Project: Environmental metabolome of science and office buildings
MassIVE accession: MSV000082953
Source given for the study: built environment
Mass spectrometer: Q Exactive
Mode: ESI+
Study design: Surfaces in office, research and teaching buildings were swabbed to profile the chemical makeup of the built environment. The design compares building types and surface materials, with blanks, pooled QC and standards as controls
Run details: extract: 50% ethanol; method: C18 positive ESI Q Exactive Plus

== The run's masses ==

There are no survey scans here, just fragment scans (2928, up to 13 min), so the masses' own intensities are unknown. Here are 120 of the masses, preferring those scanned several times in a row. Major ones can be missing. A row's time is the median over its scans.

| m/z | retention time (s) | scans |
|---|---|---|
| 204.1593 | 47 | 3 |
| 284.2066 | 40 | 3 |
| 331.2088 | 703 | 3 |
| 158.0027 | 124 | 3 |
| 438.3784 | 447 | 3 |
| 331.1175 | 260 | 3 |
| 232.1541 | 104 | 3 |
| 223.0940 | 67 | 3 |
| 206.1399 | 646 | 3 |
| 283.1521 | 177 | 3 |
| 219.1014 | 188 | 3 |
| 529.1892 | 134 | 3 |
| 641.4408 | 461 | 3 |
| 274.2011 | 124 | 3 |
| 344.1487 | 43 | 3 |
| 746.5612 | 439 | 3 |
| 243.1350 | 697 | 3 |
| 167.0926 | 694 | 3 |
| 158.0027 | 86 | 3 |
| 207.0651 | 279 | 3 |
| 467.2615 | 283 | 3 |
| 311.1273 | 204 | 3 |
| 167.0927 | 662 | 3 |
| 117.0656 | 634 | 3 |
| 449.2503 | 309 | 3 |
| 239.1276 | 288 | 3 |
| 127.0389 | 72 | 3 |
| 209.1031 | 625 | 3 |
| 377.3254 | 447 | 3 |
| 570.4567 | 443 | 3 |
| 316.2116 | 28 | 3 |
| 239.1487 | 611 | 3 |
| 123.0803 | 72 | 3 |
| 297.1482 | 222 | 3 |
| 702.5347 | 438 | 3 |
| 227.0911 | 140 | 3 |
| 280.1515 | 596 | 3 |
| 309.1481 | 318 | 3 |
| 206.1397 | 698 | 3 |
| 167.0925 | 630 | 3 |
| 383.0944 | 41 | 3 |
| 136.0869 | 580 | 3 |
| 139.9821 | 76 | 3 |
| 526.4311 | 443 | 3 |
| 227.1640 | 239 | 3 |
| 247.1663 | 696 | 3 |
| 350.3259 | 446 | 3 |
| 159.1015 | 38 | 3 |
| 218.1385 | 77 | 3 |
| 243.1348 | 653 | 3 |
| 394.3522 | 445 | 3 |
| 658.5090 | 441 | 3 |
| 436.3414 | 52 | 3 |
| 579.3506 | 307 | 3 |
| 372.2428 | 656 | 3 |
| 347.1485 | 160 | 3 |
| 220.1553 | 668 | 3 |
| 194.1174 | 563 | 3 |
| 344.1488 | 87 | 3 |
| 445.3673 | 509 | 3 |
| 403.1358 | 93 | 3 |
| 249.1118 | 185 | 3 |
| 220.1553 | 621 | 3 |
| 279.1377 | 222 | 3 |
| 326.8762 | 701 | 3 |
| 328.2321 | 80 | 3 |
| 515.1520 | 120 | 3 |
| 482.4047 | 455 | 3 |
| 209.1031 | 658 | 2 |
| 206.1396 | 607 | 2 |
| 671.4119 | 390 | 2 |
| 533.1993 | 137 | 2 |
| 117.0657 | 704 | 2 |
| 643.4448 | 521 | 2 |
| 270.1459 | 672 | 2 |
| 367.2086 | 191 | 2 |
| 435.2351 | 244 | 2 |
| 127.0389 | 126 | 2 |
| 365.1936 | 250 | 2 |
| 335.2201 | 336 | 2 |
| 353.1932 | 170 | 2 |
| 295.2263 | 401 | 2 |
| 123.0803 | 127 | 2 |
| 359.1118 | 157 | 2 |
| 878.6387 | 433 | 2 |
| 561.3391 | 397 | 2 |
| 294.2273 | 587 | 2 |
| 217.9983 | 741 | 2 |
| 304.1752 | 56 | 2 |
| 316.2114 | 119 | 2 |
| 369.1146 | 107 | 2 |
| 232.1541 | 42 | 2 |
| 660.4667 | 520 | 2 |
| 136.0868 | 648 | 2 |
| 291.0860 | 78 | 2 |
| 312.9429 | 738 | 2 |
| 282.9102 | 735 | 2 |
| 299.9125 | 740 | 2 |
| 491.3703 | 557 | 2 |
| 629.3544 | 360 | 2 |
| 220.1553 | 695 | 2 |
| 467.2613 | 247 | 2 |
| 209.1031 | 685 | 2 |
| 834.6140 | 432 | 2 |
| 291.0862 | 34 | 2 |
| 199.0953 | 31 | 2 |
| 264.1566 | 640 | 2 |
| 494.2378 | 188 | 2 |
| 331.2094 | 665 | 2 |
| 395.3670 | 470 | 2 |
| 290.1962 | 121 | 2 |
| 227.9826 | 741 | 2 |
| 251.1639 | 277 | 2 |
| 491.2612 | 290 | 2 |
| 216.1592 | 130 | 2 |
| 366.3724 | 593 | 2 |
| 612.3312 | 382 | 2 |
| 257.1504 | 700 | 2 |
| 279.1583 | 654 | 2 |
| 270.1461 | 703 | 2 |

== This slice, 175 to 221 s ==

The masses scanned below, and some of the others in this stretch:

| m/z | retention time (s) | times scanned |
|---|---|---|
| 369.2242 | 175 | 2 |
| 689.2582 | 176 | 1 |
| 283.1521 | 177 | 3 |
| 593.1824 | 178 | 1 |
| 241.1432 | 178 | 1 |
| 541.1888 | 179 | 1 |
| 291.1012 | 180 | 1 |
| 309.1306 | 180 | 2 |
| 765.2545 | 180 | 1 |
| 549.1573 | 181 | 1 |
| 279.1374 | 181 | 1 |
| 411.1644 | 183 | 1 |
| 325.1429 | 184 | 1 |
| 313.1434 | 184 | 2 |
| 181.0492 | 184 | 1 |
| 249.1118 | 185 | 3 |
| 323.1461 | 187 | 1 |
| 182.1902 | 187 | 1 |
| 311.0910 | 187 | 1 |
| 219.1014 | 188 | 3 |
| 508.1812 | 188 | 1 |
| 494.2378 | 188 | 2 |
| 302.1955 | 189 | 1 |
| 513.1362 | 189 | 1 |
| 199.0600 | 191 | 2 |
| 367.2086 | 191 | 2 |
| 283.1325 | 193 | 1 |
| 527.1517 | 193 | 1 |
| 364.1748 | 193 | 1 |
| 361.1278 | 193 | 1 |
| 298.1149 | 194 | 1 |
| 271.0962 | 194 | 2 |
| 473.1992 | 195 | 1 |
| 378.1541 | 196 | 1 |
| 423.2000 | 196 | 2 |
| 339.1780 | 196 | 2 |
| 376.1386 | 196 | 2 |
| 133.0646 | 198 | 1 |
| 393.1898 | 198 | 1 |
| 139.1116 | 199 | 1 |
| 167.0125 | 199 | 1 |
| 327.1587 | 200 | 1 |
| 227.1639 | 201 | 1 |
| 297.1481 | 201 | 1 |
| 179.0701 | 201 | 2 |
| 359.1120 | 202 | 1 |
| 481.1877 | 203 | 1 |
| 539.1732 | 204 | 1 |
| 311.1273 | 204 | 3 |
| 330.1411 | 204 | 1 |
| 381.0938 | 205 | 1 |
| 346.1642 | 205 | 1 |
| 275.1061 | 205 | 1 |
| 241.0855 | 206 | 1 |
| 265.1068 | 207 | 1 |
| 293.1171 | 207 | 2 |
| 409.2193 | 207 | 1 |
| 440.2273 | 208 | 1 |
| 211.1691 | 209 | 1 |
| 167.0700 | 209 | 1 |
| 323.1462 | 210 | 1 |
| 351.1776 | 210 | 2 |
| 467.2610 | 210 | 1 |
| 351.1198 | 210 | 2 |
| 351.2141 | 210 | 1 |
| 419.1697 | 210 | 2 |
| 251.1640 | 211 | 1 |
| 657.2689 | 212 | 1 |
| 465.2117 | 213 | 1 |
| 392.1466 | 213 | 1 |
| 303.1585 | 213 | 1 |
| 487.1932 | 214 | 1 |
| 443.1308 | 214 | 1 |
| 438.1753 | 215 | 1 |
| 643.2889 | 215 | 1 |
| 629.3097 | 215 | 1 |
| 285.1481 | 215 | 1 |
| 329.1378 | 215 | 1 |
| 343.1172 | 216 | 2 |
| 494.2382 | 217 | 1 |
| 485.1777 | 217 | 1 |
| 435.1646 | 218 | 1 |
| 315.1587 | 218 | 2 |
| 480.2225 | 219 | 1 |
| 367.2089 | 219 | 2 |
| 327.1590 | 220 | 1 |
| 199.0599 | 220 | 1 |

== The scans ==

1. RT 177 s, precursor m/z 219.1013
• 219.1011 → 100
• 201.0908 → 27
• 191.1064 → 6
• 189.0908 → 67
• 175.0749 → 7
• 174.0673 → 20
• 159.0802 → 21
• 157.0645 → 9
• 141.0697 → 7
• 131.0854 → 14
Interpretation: Ion formula C13H15O3+; adduct and structure open. (p = 1.00).
Assigned peaks:
  219.1011 C13H15O3+ precursor
  201.0908 C13H13O2+ loss of H2O
  191.1064 C12H15O2+ loss of CO
  189.0908 C12H13O2+ loss of CH2O
  175.0749 C11H11O2+ loss of C2H4O
  174.0673 C11H10O2+•
  159.0802 C11H11O+ loss of C2H4O2
  157.0645 C11H9O+ loss of C2H6O2
  141.0697 C11H9+ loss of C2H6O3
  131.0854 C10H11+ loss of C3H4O3

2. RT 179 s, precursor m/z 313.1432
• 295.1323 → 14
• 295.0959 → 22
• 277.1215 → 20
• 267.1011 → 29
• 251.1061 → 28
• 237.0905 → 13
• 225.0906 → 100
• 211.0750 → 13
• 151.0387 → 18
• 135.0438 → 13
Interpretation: Ion formula C19H21O4+; adduct and structure open. (p = 1.00).
Assigned peaks:
  295.1323 C19H19O3+ loss of H2O
  277.1215 C19H17O2+ loss of 2 H2O
  267.1011 C17H15O3+ loss of C2H6O
  251.1061 C17H15O2+ loss of C2H6O2
  237.0905 C16H13O2+ loss of C3H8O2
  225.0906 C15H13O2+ loss of C4H8O2
  211.0750 C14H11O2+ loss of C5H10O2
  151.0387 C8H7O3+ loss of C11H14O
  135.0438 C8H7O2+ loss of C11H14O2

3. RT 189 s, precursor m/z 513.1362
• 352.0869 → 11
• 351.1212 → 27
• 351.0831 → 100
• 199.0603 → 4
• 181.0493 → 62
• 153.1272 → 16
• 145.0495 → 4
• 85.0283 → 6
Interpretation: Ion C24H26NaO11+, likely [M+Na]+ of C24H26O11; structure open. This ion alone may not settle the call. (p = 0.90).
Assigned peaks:
  351.0831 C18H16NaO6+ loss of C6H10O5
  199.0603 C9H11O5+
  181.0493 C9H9O4+
  153.1272 C10H17O+
  145.0495 C6H9O4+
  85.0283 C4H5O2+

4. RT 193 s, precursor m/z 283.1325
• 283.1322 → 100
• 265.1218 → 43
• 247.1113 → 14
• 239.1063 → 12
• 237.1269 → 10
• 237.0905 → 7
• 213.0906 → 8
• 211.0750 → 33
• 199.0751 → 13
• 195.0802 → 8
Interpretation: Ion formula C18H19O3+; adduct and structure open. (p = 1.00).
Assigned peaks:
  283.1322 C18H19O3+ precursor
  265.1218 C18H17O2+ loss of H2O
  247.1113 C18H15O+ loss of 2 H2O
  239.1063 C16H15O2+ loss of C2H4O
  237.1269 C17H17O+ loss of CH2O2
  237.0905 C16H13O2+ loss of C2H6O
  213.0906 C14H13O2+ loss of C4H6O
  211.0750 C14H11O2+ loss of C4H8O
  199.0751 C13H11O2+ loss of C5H8O
  195.0802 C14H11O+ loss of C4H8O2

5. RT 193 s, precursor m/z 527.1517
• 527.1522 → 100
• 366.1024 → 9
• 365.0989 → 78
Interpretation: Tentative composition C25H28NaO11+. (p = 0.84).
Assigned peaks:
  527.1522 C25H28NaO11+ precursor
  365.0989 C19H18NaO6+ loss of C6H10O5

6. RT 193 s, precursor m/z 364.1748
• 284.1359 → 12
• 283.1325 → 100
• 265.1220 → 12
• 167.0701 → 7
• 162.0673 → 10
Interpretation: Ion C19H26NO6+, likely [M+NH4]+ of C19H22O6; structure open. (p = 0.98).
Assigned peaks:
  283.1325 C18H19O3+
  265.1220 C18H17O2+
  167.0701 C9H11O3+ loss of C10H15NO3

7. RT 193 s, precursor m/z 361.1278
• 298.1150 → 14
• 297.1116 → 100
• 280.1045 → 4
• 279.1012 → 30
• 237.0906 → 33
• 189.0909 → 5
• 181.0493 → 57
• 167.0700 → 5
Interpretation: Ion C19H21O7+, likely [M+H]+ of C19H20O7; structure open. (p = 0.77).
Assigned peaks:
  297.1116 C18H17O4+ loss of CH2O2 + H2O
  279.1012 C18H15O3+
  237.0906 C16H13O2+ loss of C3H8O5
  189.0909 C12H13O2+ loss of C7H8O5
  181.0493 C9H9O4+ loss of C10H12O3
  167.0700 C9H11O3+ loss of C10H10O4
Possible structures for C19H20O7 [M+H]+ (probability):
  0.06 O=C1Cc2ccc(O)c(c2)-c2cc(ccc2O)CC(O)C(O)C(O)C1O
  0.05 CC1CC(=O)C2C(O)(C1)CC(O)C13OC21C(=O)c1cccc(O)c1C3O
  0.89 something else

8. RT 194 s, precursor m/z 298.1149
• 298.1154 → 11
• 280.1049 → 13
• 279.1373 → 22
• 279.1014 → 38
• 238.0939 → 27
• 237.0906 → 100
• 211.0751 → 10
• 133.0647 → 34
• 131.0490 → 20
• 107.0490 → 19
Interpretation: Likely calcium adduct ion: CaC13H24NO2S+. (p = 0.51)

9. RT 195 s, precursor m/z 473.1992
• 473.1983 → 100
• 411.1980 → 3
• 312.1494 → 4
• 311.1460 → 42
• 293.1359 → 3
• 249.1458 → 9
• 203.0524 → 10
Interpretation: Ion C20H34NaO11+, likely [M+Na]+ of C20H34O11; structure open. (p = 0.99).
Assigned peaks:
  473.1983 C20H34NaO11+ precursor
  411.1980 C19H32NaO8+ loss of CH2O3
  311.1460 C14H24NaO6+ loss of C6H10O5
  293.1359 C14H22NaO5+ loss of C6H12O6
  249.1458 C13H22NaO3+
  203.0524 C6H12NaO6+
Possible structures for C20H34O11 [M+Na]+ (probability):
  0.10 CC(CC=CCC(C)C(CC(=O)O)OC1OC(CO)C(O)C(O)C1O)C(O)CC(=O)O
  0.90 something else

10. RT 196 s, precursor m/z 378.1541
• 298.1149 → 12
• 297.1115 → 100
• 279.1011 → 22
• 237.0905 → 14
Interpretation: Appears at about the same time as scan 7, and together they fit one molecule, C19H20O7, as [M+H]+ there and [M+NH4]+ here. So this ion is probably C19H24NO7+.
Assigned peaks:
  297.1115 C18H17O4+
  279.1011 C18H15O3+
  237.0905 C16H13O2+

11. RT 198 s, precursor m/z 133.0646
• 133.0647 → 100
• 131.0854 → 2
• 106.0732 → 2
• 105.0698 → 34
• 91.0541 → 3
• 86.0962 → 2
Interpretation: Ion formula C9H9O+; adduct and structure open. Possibly formed in the source. (p = 1.00).
Assigned peaks:
  133.0647 C9H9O+ precursor
  105.0698 C8H9+ loss of CO
  91.0541 C7H7+ loss of C2H2O

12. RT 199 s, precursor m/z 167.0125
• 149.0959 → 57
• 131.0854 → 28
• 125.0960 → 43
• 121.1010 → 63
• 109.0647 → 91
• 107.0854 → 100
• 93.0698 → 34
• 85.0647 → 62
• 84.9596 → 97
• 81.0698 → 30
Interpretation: Likely inorganic or metal-containing ion. This scan alone may not settle the call. (p = 0.77)

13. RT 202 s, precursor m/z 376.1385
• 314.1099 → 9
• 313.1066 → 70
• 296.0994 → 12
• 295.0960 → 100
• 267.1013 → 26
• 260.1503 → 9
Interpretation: Ion formula C19H22NO7+; adduct and structure open. (p = 0.99).
Assigned peaks:
  313.1066 C18H17O5+ loss of CH5NO2
  295.0960 C18H15O4+
  267.1013 C17H15O3+ loss of C2H7NO4

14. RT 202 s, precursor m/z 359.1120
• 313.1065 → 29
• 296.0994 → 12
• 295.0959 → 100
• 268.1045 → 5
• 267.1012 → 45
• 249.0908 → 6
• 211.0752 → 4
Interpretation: Ion formula C19H19O7+; adduct and structure open. (p = 1.00).
Assigned peaks:
  313.1065 C18H17O5+ loss of CH2O2
  295.0959 C18H15O4+ loss of CH2O2 + H2O
  267.1012 C17H15O3+ loss of C2H4O4
  249.0908 C17H13O2+ loss of C2H6O5
  211.0752 C14H11O2+ loss of C5H8O5

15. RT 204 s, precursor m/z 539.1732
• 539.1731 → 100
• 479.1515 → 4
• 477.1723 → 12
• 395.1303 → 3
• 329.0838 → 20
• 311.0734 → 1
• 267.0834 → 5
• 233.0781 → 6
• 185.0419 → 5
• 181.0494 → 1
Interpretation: Ion C23H32NaO13+, likely [M+Na]+ of C23H32O13; structure open. (p = 0.99). Likely class: Saccharolipids.
Assigned peaks:
  539.1731 C23H32NaO13+ precursor
  479.1515 C21H28NaO11+ loss of C2H4O2
  477.1723 C22H30NaO10+ loss of CH2O3
  395.1303 C17H24NaO9+ loss of C6H8O4
  329.0838 C12H18NaO9+
  311.0734 C12H16NaO8+
  267.0834 C11H16NaO6+
  233.0781 C11H14NaO4+
  185.0419 C6H10NaO5+
  181.0494 C9H9O4+
Possible structures for C23H32O13 [M+Na]+ (probability):
  0.44 COc1cc(C=CCO)cc(OC)c1OC1OC(COC(=O)CC(C)(O)CC(=O)O)C(O)C(O)C1O
  0.05 COC(=O)CCc1ccc(OC)cc1OC1OC(COC(=O)CC(C)(O)CC(=O)O)C(O)C(O)C1O
  0.51 something else

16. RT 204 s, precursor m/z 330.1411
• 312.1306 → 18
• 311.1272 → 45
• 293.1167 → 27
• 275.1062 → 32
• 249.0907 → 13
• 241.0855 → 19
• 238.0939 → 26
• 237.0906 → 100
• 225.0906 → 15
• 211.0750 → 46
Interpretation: Tentative composition C19H21O5+. The selected precursor is its M+1 isotope peak. (p = 0.59)

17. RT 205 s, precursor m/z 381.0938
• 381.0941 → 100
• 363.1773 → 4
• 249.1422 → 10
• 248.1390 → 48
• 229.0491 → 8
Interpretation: Ion formula C19H18NaO7+; adduct and structure open. This ion alone may not settle the call.

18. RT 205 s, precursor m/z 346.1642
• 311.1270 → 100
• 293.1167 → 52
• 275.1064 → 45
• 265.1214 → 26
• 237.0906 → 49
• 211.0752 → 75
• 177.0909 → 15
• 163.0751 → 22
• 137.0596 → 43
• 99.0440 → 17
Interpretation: Ion C19H24NO5+, likely [M+NH4]+ of C19H20O5; structure open. (p = 0.96). Likely class: Diarylheptanoids.
Assigned peaks:
  311.1270 C19H19O4+ loss of H2O + NH3
  293.1167 C19H17O3+ loss of 2 H2O + NH3
  275.1064 C19H15O2+
  265.1214 C18H17O2+
  237.0906 C16H13O2+
  211.0752 C14H11O2+ loss of C5H13NO3
  177.0909 C11H13O2+ loss of C8H11NO3
  163.0751 C10H11O2+ loss of C9H13NO3
  137.0596 C8H9O2+
  99.0440 C5H7O2+

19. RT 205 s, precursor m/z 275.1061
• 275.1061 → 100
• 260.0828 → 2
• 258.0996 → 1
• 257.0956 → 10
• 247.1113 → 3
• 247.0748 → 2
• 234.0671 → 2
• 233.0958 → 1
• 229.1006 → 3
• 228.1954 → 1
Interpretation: Ion formula C19H15O2+; adduct and structure open. Possibly formed in the source. (p = 0.99).
Assigned peaks:
  275.1061 C19H15O2+ precursor
  260.0828 C18H12O2+•
  257.0956 C19H13O+ loss of H2O
  247.1113 C18H15O+ loss of CO
  247.0748 C17H11O2+ loss of C2H4
  234.0671 C16H10O2+•
  233.0958 C17H13O+ loss of C2H2O
  229.1006 C18H13+ loss of CH2O2

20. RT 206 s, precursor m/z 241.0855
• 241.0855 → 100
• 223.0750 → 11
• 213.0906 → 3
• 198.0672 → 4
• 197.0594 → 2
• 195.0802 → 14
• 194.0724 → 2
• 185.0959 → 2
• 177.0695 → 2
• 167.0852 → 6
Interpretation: Ion formula C15H13O3+; adduct and structure open. (p = 1.00).
Assigned peaks:
  241.0855 C15H13O3+ precursor
  223.0750 C15H11O2+ loss of H2O
  213.0906 C14H13O2+ loss of CO
  198.0672 C13H10O2+•
  197.0594 C13H9O2+ loss of C2H4O
  195.0802 C14H11O+ loss of CH2O2
  194.0724 C14H10O+•
  185.0959 C13H13O+ loss of C2O2
  177.0695 C14H9+ loss of CH2O2 + H2O
  167.0852 C13H11+ loss of C2H2O3

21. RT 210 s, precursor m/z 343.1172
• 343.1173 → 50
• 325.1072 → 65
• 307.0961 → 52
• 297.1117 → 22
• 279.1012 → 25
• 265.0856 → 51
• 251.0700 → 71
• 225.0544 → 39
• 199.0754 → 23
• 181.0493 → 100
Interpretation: Ion formula C19H19O6+; adduct and structure open. (p = 1.00).
Assigned peaks:
  343.1173 C19H19O6+ precursor
  325.1072 C19H17O5+ loss of H2O
  307.0961 C19H15O4+ loss of 2 H2O
  297.1117 C18H17O4+ loss of CH2O2
  279.1012 C18H15O3+ loss of CH2O2 + H2O
  265.0856 C17H13O3+ loss of C2H6O3
  251.0700 C16H11O3+ loss of C3H8O3
  225.0544 C14H9O3+ loss of C5H10O3
  199.0754 C13H11O2+ loss of C6H8O4
  181.0493 C9H9O4+ loss of C10H10O2

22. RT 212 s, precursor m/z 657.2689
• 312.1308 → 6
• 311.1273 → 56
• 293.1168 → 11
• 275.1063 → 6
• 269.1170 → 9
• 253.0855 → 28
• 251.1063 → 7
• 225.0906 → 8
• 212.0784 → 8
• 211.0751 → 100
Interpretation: Tentative composition C38H41O10+. (p = 0.83). Likely class: Diarylheptanoids.
Assigned peaks:
  311.1273 C19H19O4+
  293.1168 C19H17O3+
  275.1063 C19H15O2+
  269.1170 C17H17O3+
  253.0855 C16H13O3+
  251.1063 C17H15O2+
  225.0906 C15H13O2+
  211.0751 C14H11O2+

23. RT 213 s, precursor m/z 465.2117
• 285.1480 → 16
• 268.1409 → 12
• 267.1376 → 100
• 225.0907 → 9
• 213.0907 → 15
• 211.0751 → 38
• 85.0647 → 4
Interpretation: Tentative composition C24H33O9+. (p = 0.51).
Assigned peaks:
  285.1480 C18H21O3+ loss of C6H12O6
  267.1376 C18H19O2+ loss of C6H14O7
  225.0907 C15H13O2+
  213.0907 C14H13O2+
  211.0751 C14H11O2+
  85.0647 C5H9O+

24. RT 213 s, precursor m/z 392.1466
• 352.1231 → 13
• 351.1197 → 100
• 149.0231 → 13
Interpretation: Tentative composition C21H23NNaO5+. (p = 0.80).
Assigned peaks:
  351.1197 C19H20NaO5+ loss of C2H3N
  149.0231 C8H5O3+

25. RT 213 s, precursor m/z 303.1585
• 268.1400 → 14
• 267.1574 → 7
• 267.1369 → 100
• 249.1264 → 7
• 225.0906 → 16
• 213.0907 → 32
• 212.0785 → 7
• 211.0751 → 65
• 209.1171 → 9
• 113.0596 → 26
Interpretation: Ion C18H23O4+, likely [M+H]+ of C18H22O4; structure open. (p = 0.92).
Assigned peaks:
  267.1369 C18H19O2+ loss of 2 H2O
  249.1264 C18H17O+ loss of 3 H2O
  225.0906 C15H13O2+
  213.0907 C14H13O2+ loss of C4H10O2
  209.1171 C12H17O3+ loss of C6H6O
  113.0596 C6H9O2+ loss of C12H14O2

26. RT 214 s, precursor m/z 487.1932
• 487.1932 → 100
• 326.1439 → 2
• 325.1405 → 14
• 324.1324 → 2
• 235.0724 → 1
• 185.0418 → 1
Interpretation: Ion C24H32NaO9+, likely [M+Na]+ of C24H32O9; structure open. (p = 0.97).
Assigned peaks:
  487.1932 C24H32NaO9+ precursor
  325.1405 C18H22NaO4+ loss of C6H10O5
  324.1324 C18H21NaO4+•
  235.0724 C14H12NaO2+
  185.0418 C6H10NaO5+

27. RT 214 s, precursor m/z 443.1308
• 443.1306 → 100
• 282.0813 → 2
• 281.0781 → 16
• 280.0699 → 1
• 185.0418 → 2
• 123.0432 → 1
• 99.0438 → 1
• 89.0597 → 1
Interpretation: Ion C21H24NaO9+, likely [M+Na]+ of C21H24O9; structure open. (p = 0.93).
Assigned peaks:
  443.1306 C21H24NaO9+ precursor
  281.0781 C15H14NaO4+ loss of C6H10O5
  185.0418 C6H10NaO5+
  123.0432 C7H7O2+
  99.0438 C5H7O2+
  89.0597 C4H9O2+
Possible structures for C21H24O9 [M+Na]+ (probability):
  0.16 4-Deoxyphloridzin, O=C(CCc1ccccc1)c1c(O)cc(O)cc1OC1OC(CO)C(O)C(O)C1O
  0.05 COc1c(O)cc(C=Cc2ccc(O)cc2)cc1OC1OC(CO)C(O)C(O)C1O
  0.03 O=C(CCc1ccccc1)c1c(O)cc(OC2OC(CO)C(O)C(O)C2O)cc1O
  0.76 something else

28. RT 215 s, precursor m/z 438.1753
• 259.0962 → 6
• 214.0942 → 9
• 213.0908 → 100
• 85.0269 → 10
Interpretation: Appears at about the same time as scan 27, and together they fit one molecule, C21H24O9, as [M+Na]+ there and [M+NH4]+ here. The ion is then C21H28NO9+.
Assigned peaks:
  259.0962 C15H15O4+ loss of C6H13NO5
  213.0908 C14H13O2+

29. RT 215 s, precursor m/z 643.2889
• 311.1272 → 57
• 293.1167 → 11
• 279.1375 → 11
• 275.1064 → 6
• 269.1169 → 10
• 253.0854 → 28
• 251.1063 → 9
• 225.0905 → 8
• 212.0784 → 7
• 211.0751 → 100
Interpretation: Tentative formulas, best first: C30H47N2O11S+, score 0.25.

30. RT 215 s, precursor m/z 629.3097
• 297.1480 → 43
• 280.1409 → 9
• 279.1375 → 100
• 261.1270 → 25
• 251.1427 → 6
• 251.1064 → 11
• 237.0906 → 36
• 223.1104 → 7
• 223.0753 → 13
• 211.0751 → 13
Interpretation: Ion formula C38H45O8+; adduct and structure open. (p = 0.99).
Assigned peaks:
  297.1480 C19H21O3+
  279.1375 C19H19O2+
  261.1270 C19H17O+
  251.1427 C18H19O+
  251.1064 C17H15O2+
  237.0906 C16H13O2+
  223.0753 C15H11O2+
  211.0751 C14H11O2+

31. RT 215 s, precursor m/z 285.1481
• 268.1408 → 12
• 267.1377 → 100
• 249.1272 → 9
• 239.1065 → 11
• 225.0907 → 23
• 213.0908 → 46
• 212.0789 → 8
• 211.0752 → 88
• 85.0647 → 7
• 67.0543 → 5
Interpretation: Elutes with scan 25, and the two masses fit one molecule, C18H22O4, as [M+H]+ there and [M+H-H2O]+ here. That would make the ion C18H21O3+.
Assigned peaks:
  267.1377 C18H19O2+ loss of H2O
  249.1272 C18H17O+ loss of 2 H2O
  239.1065 C16H15O2+ loss of C2H6O
  225.0907 C15H13O2+ loss of C3H8O
  213.0908 C14H13O2+ loss of C4H8O
  211.0752 C14H11O2+ loss of C4H10O
  85.0647 C5H9O+
  67.0543 C5H7+

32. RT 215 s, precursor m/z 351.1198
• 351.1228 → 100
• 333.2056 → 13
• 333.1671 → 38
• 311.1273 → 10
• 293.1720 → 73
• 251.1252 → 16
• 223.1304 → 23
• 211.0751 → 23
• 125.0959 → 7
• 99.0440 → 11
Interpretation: Comes out with scan 18, and the two masses fit one molecule, C19H20O5, as [M+NH4]+ there and [M+Na]+ here. So this ion is probably C19H20NaO5+.

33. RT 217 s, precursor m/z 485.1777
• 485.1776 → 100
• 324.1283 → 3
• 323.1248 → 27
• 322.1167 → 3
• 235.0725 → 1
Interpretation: Ion C24H30NaO9+, likely [M+Na]+ of C24H30O9; structure open. (p = 0.73).
Assigned peaks:
  485.1776 C24H30NaO9+ precursor
  323.1248 C18H20NaO4+ loss of C6H10O5
  235.0725 C14H12NaO2+
Possible structures for C24H30O9 [M+Na]+ (probability):
  0.13 EiM07-18902, CC1(C)CCc2cc3c4c(c(=O)oc3c(OC3OC(CO)C(O)C(O)C3O)c2O1)CCCC4
  0.11 magnolignan A-2-O-glucopyranoside, C=CCc1ccc(OC2OC(CO)C(O)C(O)C2O)c(-c2cc(CC(O)CO)ccc2O)c1
  0.04 C=CCc1cc(-c2cc(CC(O)CO)ccc2O)ccc1OC1OC(CO)C(O)C(O)C1O
  0.72 something else

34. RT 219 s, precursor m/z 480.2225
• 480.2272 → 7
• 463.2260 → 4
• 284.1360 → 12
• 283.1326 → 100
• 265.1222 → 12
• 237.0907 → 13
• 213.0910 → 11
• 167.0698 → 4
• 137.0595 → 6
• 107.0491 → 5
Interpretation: Elutes with scan 33, and the two masses fit one molecule, C24H30O9, as [M+Na]+ there and [M+NH4]+ here. The ion is then C24H34NO9+.
Assigned peaks:
  480.2272 C24H34NO9+ precursor
  283.1326 C18H19O3+ loss of C6H15NO6
  237.0907 C16H13O2+
  213.0910 C14H13O2+
  167.0698 C9H11O3+
  137.0595 C8H9O2+
  107.0491 C7H7O+

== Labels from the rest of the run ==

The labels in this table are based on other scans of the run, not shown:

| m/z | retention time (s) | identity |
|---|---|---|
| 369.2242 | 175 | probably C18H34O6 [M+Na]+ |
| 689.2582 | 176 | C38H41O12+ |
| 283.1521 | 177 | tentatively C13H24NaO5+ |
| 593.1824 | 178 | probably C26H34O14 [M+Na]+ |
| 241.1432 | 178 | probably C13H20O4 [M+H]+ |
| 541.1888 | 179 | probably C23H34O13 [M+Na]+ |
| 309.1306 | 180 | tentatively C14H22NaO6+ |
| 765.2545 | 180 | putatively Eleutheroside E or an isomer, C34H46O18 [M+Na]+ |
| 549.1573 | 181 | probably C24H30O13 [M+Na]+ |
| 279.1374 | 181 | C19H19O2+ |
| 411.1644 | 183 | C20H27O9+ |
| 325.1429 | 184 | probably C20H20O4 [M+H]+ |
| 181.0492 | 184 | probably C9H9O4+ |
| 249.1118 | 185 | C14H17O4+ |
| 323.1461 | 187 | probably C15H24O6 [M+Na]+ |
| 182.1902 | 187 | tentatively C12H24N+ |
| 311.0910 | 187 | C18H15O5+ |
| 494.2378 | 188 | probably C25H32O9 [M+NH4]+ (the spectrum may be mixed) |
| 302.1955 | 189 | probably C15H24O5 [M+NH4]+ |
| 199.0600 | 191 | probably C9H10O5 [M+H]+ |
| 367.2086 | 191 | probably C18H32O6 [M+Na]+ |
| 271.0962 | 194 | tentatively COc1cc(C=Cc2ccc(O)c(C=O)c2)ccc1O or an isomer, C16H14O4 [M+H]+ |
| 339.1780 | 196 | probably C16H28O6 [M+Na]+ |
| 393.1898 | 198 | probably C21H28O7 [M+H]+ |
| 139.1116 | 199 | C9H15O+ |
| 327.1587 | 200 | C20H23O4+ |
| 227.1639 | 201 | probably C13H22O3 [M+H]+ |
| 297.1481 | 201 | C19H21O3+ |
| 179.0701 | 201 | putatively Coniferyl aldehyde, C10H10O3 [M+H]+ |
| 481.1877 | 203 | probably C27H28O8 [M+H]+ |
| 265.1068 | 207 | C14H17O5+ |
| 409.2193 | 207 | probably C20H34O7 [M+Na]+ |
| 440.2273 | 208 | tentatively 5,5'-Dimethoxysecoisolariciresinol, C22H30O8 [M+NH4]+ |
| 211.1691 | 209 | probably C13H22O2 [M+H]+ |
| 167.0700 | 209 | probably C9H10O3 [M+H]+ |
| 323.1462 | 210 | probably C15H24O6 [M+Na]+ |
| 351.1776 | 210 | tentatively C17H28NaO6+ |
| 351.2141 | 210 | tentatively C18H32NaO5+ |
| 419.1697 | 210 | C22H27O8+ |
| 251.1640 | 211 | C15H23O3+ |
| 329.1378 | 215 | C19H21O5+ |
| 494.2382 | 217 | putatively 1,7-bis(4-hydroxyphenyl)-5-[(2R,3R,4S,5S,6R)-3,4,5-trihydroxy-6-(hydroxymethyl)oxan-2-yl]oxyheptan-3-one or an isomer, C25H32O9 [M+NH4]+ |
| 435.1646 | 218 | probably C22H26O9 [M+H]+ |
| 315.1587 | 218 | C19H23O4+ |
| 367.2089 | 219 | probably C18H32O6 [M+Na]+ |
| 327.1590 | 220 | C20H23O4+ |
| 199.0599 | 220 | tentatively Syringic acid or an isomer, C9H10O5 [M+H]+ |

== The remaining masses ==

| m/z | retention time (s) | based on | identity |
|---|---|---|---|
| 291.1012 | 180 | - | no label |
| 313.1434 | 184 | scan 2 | C19H21O4+ |
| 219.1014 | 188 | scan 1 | C13H15O3+ |
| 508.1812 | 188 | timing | probably [M+NH4]+ of the molecule that gives 513.1362 (C24H26O11) |
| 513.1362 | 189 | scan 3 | probably C24H26O11 [M+Na]+ |
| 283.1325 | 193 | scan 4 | C18H19O3+ |
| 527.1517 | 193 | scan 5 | tentatively C25H28NaO11+ |
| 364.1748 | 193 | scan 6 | probably C19H22O6 [M+NH4]+ |
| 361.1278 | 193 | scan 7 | probably C19H20O7 [M+H]+ |
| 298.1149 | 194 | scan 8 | probably a calcium adduct ion |
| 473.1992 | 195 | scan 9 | probably C20H34O11 [M+Na]+ |
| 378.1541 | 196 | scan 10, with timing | probably [M+NH4]+ of the molecule that gives 361.1278 (C19H20O7) |
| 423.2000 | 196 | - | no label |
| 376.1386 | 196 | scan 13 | C19H22NO7+ |
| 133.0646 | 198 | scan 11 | C9H9O+ |
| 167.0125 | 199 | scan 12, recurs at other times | probably an inorganic or metal-containing ion (perhaps background, or a peak's tail) |
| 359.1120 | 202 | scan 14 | C19H19O7+ |
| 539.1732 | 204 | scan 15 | probably C23H32O13 [M+Na]+ |
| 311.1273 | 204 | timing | probably [M+H-H2O]+ of the molecule that gives 346.1642 (C19H20O5) |
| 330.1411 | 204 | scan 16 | perhaps an isotope peak of C19H21O5+ |
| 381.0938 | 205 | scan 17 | probably C19H18NaO7+ |
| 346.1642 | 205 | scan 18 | probably C19H20O5 [M+NH4]+ |
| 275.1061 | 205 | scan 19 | C19H15O2+ |
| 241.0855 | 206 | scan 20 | C15H13O3+ |
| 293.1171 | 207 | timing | probably [M+H-2H2O]+ of the molecule that gives 346.1642 (C19H20O5) |
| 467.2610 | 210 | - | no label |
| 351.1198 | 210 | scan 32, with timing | probably [M+Na]+ of the molecule that gives 346.1642 (C19H20O5) |
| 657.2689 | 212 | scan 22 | tentatively C38H41O10+ |
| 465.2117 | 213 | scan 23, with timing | probably [M+H]+ of the molecule that gives 487.1932 (C24H32O9) |
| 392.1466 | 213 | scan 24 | tentatively C21H23NNaO5+ |
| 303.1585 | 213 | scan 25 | probably C18H22O4 [M+H]+ |
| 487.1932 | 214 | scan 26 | probably C24H32O9 [M+Na]+ |
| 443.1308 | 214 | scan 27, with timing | probably [M+Na]+ of the molecule that gives 438.1753 (C21H24O9) |
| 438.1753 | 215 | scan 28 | probably C21H24O9 [M+NH4]+ |
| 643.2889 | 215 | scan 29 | no label |
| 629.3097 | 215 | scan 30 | C38H45O8+ |
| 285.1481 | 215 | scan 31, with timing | probably [M+H-H2O]+ of the molecule that gives 303.1585 (C18H22O4) |
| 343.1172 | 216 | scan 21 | C19H19O6+ |
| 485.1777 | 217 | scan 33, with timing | probably [M+Na]+ of the molecule that gives 480.2225 (C24H30O9) |
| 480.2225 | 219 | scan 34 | probably C24H30O9 [M+NH4]+ |

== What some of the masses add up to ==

- At 189 s, 2 masses probably come from one molecule, C24H26O11: 513.1362 [M+Na]+ and 508.1812 [M+NH4]+.
- At 193 s, 2 masses probably come from one molecule, C19H20O7: 361.1278 [M+H]+ and 378.1541 [M+NH4]+.
- At 205 s, 4 masses probably come from one molecule, C19H20O5: 346.1642 [M+NH4]+, 351.1198 [M+Na]+, 311.1273 [M+H-H2O]+ and 293.1171 [M+H-2H2O]+.
- At 213 s, 2 masses probably come from one molecule, C18H22O4: 303.1585 [M+H]+ and 285.1481 [M+H-H2O]+.
- At 214 s, 2 masses probably come from one molecule, C24H32O9: 487.1932 [M+Na]+ and 465.2117 [M+H]+.
- At 215 s, 2 masses probably come from one molecule, C21H24O9: 438.1753 [M+NH4]+ and 443.1308 [M+Na]+.
- At 219 s, 2 masses probably come from one molecule, C24H30O9: 480.2225 [M+NH4]+ and 485.1777 [M+Na]+.